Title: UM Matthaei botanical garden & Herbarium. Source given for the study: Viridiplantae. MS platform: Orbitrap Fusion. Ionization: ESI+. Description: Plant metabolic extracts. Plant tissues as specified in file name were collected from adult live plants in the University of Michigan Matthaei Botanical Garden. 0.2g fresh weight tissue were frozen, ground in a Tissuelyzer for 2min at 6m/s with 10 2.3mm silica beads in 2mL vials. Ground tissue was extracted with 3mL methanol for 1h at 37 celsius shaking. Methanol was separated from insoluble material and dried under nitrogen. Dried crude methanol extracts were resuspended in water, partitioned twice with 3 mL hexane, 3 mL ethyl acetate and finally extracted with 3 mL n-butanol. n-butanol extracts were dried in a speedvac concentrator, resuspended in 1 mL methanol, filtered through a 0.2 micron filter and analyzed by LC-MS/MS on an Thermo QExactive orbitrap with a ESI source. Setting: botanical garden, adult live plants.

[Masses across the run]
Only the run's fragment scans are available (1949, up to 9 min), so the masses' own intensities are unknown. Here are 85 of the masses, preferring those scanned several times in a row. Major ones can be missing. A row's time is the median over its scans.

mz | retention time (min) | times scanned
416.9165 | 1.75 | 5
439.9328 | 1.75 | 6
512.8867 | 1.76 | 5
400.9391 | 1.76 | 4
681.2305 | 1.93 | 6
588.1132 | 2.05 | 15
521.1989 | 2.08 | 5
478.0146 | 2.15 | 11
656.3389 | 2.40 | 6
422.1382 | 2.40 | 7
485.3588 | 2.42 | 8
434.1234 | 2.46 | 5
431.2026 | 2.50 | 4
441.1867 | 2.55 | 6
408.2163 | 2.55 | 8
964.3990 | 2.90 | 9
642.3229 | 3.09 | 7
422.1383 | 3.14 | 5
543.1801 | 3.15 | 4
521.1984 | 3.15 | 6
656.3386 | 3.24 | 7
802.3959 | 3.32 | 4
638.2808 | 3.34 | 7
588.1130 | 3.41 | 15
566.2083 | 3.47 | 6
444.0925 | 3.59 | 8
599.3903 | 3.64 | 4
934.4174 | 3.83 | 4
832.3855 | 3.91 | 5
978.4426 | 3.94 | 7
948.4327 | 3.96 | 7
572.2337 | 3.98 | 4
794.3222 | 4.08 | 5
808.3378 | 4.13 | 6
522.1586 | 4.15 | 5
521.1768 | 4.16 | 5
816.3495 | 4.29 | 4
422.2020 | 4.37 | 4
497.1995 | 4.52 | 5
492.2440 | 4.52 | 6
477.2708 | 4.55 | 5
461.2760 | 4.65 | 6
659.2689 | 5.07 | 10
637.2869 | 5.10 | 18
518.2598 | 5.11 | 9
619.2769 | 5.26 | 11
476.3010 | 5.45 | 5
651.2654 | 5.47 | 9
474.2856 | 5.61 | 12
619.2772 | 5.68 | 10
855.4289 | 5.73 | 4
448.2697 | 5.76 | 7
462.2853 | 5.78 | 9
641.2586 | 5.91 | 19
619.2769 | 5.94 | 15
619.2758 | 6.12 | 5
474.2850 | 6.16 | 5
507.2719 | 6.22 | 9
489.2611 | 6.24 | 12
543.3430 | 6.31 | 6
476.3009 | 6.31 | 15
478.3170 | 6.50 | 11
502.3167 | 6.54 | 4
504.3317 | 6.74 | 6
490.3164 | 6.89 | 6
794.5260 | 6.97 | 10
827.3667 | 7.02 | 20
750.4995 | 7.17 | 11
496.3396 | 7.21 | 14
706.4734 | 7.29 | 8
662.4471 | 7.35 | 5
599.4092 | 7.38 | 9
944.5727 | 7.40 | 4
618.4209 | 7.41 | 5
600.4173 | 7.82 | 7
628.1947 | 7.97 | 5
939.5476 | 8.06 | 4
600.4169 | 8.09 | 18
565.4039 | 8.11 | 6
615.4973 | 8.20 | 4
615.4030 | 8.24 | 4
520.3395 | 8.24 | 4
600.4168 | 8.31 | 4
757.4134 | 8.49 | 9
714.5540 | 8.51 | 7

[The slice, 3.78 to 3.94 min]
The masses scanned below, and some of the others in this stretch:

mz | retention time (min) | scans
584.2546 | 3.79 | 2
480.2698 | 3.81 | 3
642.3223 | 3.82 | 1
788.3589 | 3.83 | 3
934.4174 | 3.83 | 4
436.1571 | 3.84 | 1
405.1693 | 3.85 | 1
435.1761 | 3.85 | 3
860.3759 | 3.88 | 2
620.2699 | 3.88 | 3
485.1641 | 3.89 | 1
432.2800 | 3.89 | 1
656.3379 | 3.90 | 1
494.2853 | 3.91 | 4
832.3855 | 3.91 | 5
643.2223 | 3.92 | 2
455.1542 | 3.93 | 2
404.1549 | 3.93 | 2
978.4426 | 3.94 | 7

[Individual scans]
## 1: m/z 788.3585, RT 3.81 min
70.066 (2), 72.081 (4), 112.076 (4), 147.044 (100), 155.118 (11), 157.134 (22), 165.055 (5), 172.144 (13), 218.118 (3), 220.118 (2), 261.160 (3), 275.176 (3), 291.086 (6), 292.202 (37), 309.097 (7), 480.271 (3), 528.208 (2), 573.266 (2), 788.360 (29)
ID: By mass alone: 172.144 C8H18N3O+, 157.134 C8H17N2O+, 155.118 C8H15N2O+. No formula scored well. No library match.

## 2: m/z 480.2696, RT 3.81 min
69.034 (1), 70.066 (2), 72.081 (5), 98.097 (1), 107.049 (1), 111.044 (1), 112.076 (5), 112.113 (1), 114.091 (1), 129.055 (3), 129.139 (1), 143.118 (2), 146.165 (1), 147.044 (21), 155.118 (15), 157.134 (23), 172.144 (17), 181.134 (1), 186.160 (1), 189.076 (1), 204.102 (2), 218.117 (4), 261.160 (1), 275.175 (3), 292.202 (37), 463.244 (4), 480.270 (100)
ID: Precursor loses NH3 to 463.244. By mass alone: 172.144 C8H18N3O+, 157.134 C8H17N2O+, 155.118 C8H15N2O+, 129.055 C6H9O3+, 112.076 C6H10NO+. Candidate ion formulas, none certain: C24H38N3O7+ 0.50. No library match.

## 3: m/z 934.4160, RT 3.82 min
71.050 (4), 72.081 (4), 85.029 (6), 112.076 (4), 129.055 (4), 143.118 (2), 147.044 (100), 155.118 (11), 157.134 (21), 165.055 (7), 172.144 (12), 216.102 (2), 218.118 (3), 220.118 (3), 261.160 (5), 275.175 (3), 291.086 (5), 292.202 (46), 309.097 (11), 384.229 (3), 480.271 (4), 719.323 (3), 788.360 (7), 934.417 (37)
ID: Best ion formula, uncertain: C45H64N3O18+. Confidence 0.70.
Assigned peaks: 934.417 = C45H64N3O18+ precursor | 788.360 = C39H54N3O14+ | 309.097 = C15H17O7+ | 292.202 = C16H26N3O2+ | 291.086 = C15H15O6+ | 261.160 = C15H21N2O2+ | 172.144 = C8H18N3O+ | 165.055 = C9H9O3+ | 157.134 = C8H17N2O+ | 155.118 = C8H15N2O+ | 147.044 = C9H7O2+ | 85.029 = C4H5O2+

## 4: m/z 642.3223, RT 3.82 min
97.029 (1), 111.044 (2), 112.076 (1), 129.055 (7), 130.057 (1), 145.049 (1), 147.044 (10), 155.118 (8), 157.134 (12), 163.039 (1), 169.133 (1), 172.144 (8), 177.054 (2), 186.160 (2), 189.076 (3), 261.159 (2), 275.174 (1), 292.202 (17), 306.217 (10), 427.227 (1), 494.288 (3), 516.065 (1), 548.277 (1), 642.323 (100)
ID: Best ion formula, uncertain: C30H48N3O12+. Confidence 0.79.
Assigned peaks: 642.323 = C30H48N3O12+ precursor | 306.217 = C17H28N3O2+ | 292.202 = C16H26N3O2+ | 189.076 = C8H13O5+ | 186.160 = C9H20N3O+ | 177.054 = C10H9O3+ | 172.144 = C8H18N3O+ | 169.133 = C9H17N2O+ | 163.039 = C9H7O3+ | 157.134 = C8H17N2O+ | 155.118 = C8H15N2O+ | 147.044 = C9H7O2+ | 129.055 = C6H9O3+ | 112.076 = C6H10NO+ | 111.044 = C6H7O2+ | 97.029 = C5H5O2+

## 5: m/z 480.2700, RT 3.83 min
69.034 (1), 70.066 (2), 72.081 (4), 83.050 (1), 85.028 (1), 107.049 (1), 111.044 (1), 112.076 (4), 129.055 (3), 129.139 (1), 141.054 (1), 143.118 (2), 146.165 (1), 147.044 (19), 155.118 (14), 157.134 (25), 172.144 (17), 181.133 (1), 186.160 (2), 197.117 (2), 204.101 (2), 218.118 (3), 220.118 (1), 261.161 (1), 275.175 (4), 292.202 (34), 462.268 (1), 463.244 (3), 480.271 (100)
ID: Candidate ion formulas, none certain: C24H38N3O7+ 0.85. Under C24H38N3O7+: peaks explained: 463.244 C24H35N2O7+, 292.202 C16H26N3O2+, 275.175 C16H23N2O2+, 218.118 C13H16NO2+, 197.117 C11H17O3+, 186.160 C9H20N3O+, 172.144 C8H18N3O+, 157.134 C8H17N2O+, 155.118 C8H15N2O+, 147.044 C9H7O2+, 146.165 C7H20N3+, 143.118 C7H15N2O+, 129.055 C6H9O3+, 112.076 C6H10NO+, 111.044 C6H7O2+, 72.081 C4H10N+, 70.066 C4H8N+. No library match.

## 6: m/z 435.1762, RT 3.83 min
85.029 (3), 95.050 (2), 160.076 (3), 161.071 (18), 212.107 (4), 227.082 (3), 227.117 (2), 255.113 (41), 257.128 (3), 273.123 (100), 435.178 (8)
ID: Best ion formula, uncertain: C21H27N2O8+. Confidence 0.64.
Assigned peaks: 435.178 = C21H27N2O8+ precursor | 273.123 = C15H17N2O3+ | 255.113 = C15H15N2O2+ | 212.107 = C14H14NO+ | 161.071 = C9H9N2O+

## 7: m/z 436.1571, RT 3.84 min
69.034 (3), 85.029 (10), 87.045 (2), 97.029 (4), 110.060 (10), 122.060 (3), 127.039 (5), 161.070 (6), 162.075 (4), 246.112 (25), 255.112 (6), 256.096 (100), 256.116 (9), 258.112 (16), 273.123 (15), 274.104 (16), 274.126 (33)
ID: Precursor loses C6H10O5 to 274.104. By mass alone: 110.060 C6H8NO+, 85.029 C4H5O2+. No formula scored well. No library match.

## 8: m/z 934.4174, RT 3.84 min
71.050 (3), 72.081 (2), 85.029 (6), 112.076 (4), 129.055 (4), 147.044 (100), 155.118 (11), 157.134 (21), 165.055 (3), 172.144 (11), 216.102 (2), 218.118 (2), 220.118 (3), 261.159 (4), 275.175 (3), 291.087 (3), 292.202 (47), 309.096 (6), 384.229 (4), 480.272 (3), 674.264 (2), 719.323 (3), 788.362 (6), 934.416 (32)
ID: Best ion formula, uncertain: C45H64N3O18+. Confidence 0.70.
Assigned peaks: 934.416 = C45H64N3O18+ precursor | 788.362 = C39H54N3O14+ | 292.202 = C16H26N3O2+ | 261.159 = C15H21N2O2+ | 172.144 = C8H18N3O+ | 157.134 = C8H17N2O+ | 155.118 = C8H15N2O+ | 147.044 = C9H7O2+ | 112.076 = C6H10NO+ | 85.029 = C4H5O2+

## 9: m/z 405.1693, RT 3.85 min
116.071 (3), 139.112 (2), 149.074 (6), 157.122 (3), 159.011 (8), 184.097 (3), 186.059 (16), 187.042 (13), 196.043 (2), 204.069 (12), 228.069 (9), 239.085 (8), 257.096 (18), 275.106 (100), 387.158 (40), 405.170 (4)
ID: Best ion formula, uncertain: C17H29N2O7S+. Confidence 0.65.
Assigned peaks: 405.170 = C17H29N2O7S+ precursor | 387.158 = C17H27N2O6S+ loss of H2O | 275.106 = C11H19N2O4S+ | 257.096 = C11H17N2O3S+ | 239.085 = C11H15N2O2S+ | 228.069 = C10H14NO3S+ | 204.069 = C8H14NO3S+ | 187.042 = C8H11O3S+ | 186.059 = C8H12NO2S+ | 159.011 = C6H7O3S+ | 149.074 = C5H13N2OS+
Candidates for C17H28N2O7S [M+H]+, with the chance of each: CC(C)(CO)C(O)C(=O)NCCC(=O)NCCSC(=O)CC1CCC(=O)O1, p=0.38 | other, p=0.62

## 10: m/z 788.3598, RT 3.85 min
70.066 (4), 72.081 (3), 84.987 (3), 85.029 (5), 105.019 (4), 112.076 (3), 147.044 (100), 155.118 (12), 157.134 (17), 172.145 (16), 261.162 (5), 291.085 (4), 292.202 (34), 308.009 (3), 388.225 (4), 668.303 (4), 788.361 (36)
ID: By mass alone: 172.145 C8H18N3O+, 157.134 C8H17N2O+, 155.118 C8H15N2O+. No formula scored well. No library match.

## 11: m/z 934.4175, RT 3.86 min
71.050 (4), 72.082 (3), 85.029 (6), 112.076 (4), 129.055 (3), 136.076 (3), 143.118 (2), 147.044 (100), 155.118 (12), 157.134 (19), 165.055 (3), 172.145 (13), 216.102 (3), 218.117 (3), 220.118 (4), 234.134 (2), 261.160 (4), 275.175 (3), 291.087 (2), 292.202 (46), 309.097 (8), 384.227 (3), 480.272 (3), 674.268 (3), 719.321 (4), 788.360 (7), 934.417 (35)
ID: Best ion formula, uncertain: C45H64N3O18+. Confidence 0.70.
Assigned peaks: 934.417 = C45H64N3O18+ precursor | 788.360 = C39H54N3O14+ | 309.097 = C15H17O7+ | 292.202 = C16H26N3O2+ | 172.145 = C8H18N3O+ | 157.134 = C8H17N2O+ | 155.118 = C8H15N2O+ | 147.044 = C9H7O2+ | 112.076 = C6H10NO+ | 85.029 = C4H5O2+

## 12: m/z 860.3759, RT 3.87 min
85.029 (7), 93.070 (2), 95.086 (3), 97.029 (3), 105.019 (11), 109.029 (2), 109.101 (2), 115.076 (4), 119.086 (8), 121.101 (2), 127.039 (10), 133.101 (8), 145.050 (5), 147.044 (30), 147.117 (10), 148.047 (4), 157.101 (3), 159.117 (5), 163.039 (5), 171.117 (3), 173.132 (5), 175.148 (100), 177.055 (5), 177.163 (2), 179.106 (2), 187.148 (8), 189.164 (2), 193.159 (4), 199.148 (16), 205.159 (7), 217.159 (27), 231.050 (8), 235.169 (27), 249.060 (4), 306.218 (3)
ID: Best ion formula, uncertain: C36H62NO22+. Confidence 0.72.
Assigned peaks: 235.169 = C15H23O2+ | 231.050 = C9H11O7+ | 217.159 = C15H21O+ | 205.159 = C14H21O+ | 199.148 = C15H19+ | 187.148 = C14H19+ | 177.055 = C10H9O3+ | 175.148 = C13H19+ | 173.132 = C13H17+ | 163.039 = C9H7O3+ | 159.117 = C12H15+ | 147.117 = C11H15+ | 147.044 = C9H7O2+ | 145.050 = C6H9O4+ | 133.101 = C10H13+ | 127.039 = C6H7O3+ | 119.086 = C9H11+ | 105.019 = C3H5O4+ | 85.029 = C4H5O2+

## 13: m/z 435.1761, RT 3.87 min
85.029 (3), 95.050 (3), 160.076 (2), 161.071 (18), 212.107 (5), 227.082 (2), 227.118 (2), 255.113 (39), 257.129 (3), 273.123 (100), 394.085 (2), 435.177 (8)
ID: Best ion formula, uncertain: C21H27N2O8+. Confidence 0.64.
Assigned peaks: 435.177 = C21H27N2O8+ precursor | 273.123 = C15H17N2O3+ | 255.113 = C15H15N2O2+ | 212.107 = C14H14NO+ | 161.071 = C9H9N2O+

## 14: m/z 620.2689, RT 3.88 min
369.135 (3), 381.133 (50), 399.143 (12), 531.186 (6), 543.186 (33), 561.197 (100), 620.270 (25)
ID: Precursor loses C3H9N to 561.197. Candidate ion formulas, none certain: C31H42NO12+ 0.09. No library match.

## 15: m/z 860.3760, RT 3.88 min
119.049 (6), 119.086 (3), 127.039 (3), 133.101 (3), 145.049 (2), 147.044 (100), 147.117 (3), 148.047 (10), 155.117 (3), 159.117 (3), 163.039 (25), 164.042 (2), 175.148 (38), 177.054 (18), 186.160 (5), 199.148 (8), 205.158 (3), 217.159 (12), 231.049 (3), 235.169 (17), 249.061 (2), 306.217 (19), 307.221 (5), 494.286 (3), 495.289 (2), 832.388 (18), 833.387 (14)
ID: Best ion formula, uncertain: C36H62NO22+. This scan alone may not settle the call. Confidence 0.70.
Assigned peaks: 235.169 = C15H23O2+ | 217.159 = C15H21O+ | 199.148 = C15H19+ | 177.054 = C10H9O3+ | 175.148 = C13H19+ | 163.039 = C9H7O3+ | 147.044 = C9H7O2+ | 119.049 = C8H7O+

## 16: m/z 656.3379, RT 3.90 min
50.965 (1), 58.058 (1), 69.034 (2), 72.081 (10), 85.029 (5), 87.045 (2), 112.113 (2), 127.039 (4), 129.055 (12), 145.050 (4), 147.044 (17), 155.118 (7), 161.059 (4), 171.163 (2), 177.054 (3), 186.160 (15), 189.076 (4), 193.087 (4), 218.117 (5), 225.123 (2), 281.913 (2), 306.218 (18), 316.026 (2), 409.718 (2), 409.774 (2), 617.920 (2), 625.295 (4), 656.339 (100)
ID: Best ion formula, uncertain: C31H50N3O12+. Confidence 0.53.
Assigned peaks: 656.339 = C31H50N3O12+ precursor | 306.218 = C17H28N3O2+ | 225.123 = C11H17N2O3+ | 193.087 = C11H13O3+ | 189.076 = C8H13O5+ | 186.160 = C9H20N3O+ | 177.054 = C10H9O3+ | 161.059 = C10H9O2+ | 155.118 = C8H15N2O+ | 147.044 = C9H7O2+ | 145.050 = C6H9O4+ | 129.055 = C6H9O3+ | 127.039 = C6H7O3+ | 112.113 = C7H14N+ | 87.045 = C4H7O2+ | 85.029 = C4H5O2+ | 72.081 = C4H10N+ | 69.034 = C4H5O+

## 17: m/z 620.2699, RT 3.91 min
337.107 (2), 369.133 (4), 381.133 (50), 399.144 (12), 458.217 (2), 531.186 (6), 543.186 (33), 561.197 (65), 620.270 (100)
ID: Precursor loses C3H9N to 561.197. Candidate ion formulas, none certain: C31H42NO12+ 0.78. Under C31H42NO12+: peaks explained: 561.197 C28H33O12+, 543.186 C28H31O11+, 531.186 C27H31O11+, 399.144 C22H23O7+, 381.133 C22H21O6+, 369.133 C21H21O6+. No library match.

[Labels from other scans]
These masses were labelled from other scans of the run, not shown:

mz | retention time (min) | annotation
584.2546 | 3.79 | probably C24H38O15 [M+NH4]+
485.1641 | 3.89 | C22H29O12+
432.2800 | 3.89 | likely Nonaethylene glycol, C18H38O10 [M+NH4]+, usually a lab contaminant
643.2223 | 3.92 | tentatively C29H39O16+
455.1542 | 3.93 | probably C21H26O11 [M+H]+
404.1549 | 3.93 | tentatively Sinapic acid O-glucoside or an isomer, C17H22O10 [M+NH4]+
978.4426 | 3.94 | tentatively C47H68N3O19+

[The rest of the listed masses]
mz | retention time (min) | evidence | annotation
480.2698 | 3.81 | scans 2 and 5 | not assigned
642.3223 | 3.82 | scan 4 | tentatively C30H48N3O12+
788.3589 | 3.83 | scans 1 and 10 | not assigned
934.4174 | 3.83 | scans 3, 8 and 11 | tentatively C45H64N3O18+
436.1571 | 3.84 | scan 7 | not assigned
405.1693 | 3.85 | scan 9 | tentatively C17H29N2O7S+
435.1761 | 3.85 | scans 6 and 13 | tentatively C21H27N2O8+
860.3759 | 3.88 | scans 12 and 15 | tentatively C36H62NO22+
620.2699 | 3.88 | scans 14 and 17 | not assigned
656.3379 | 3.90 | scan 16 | tentatively C31H50N3O12+
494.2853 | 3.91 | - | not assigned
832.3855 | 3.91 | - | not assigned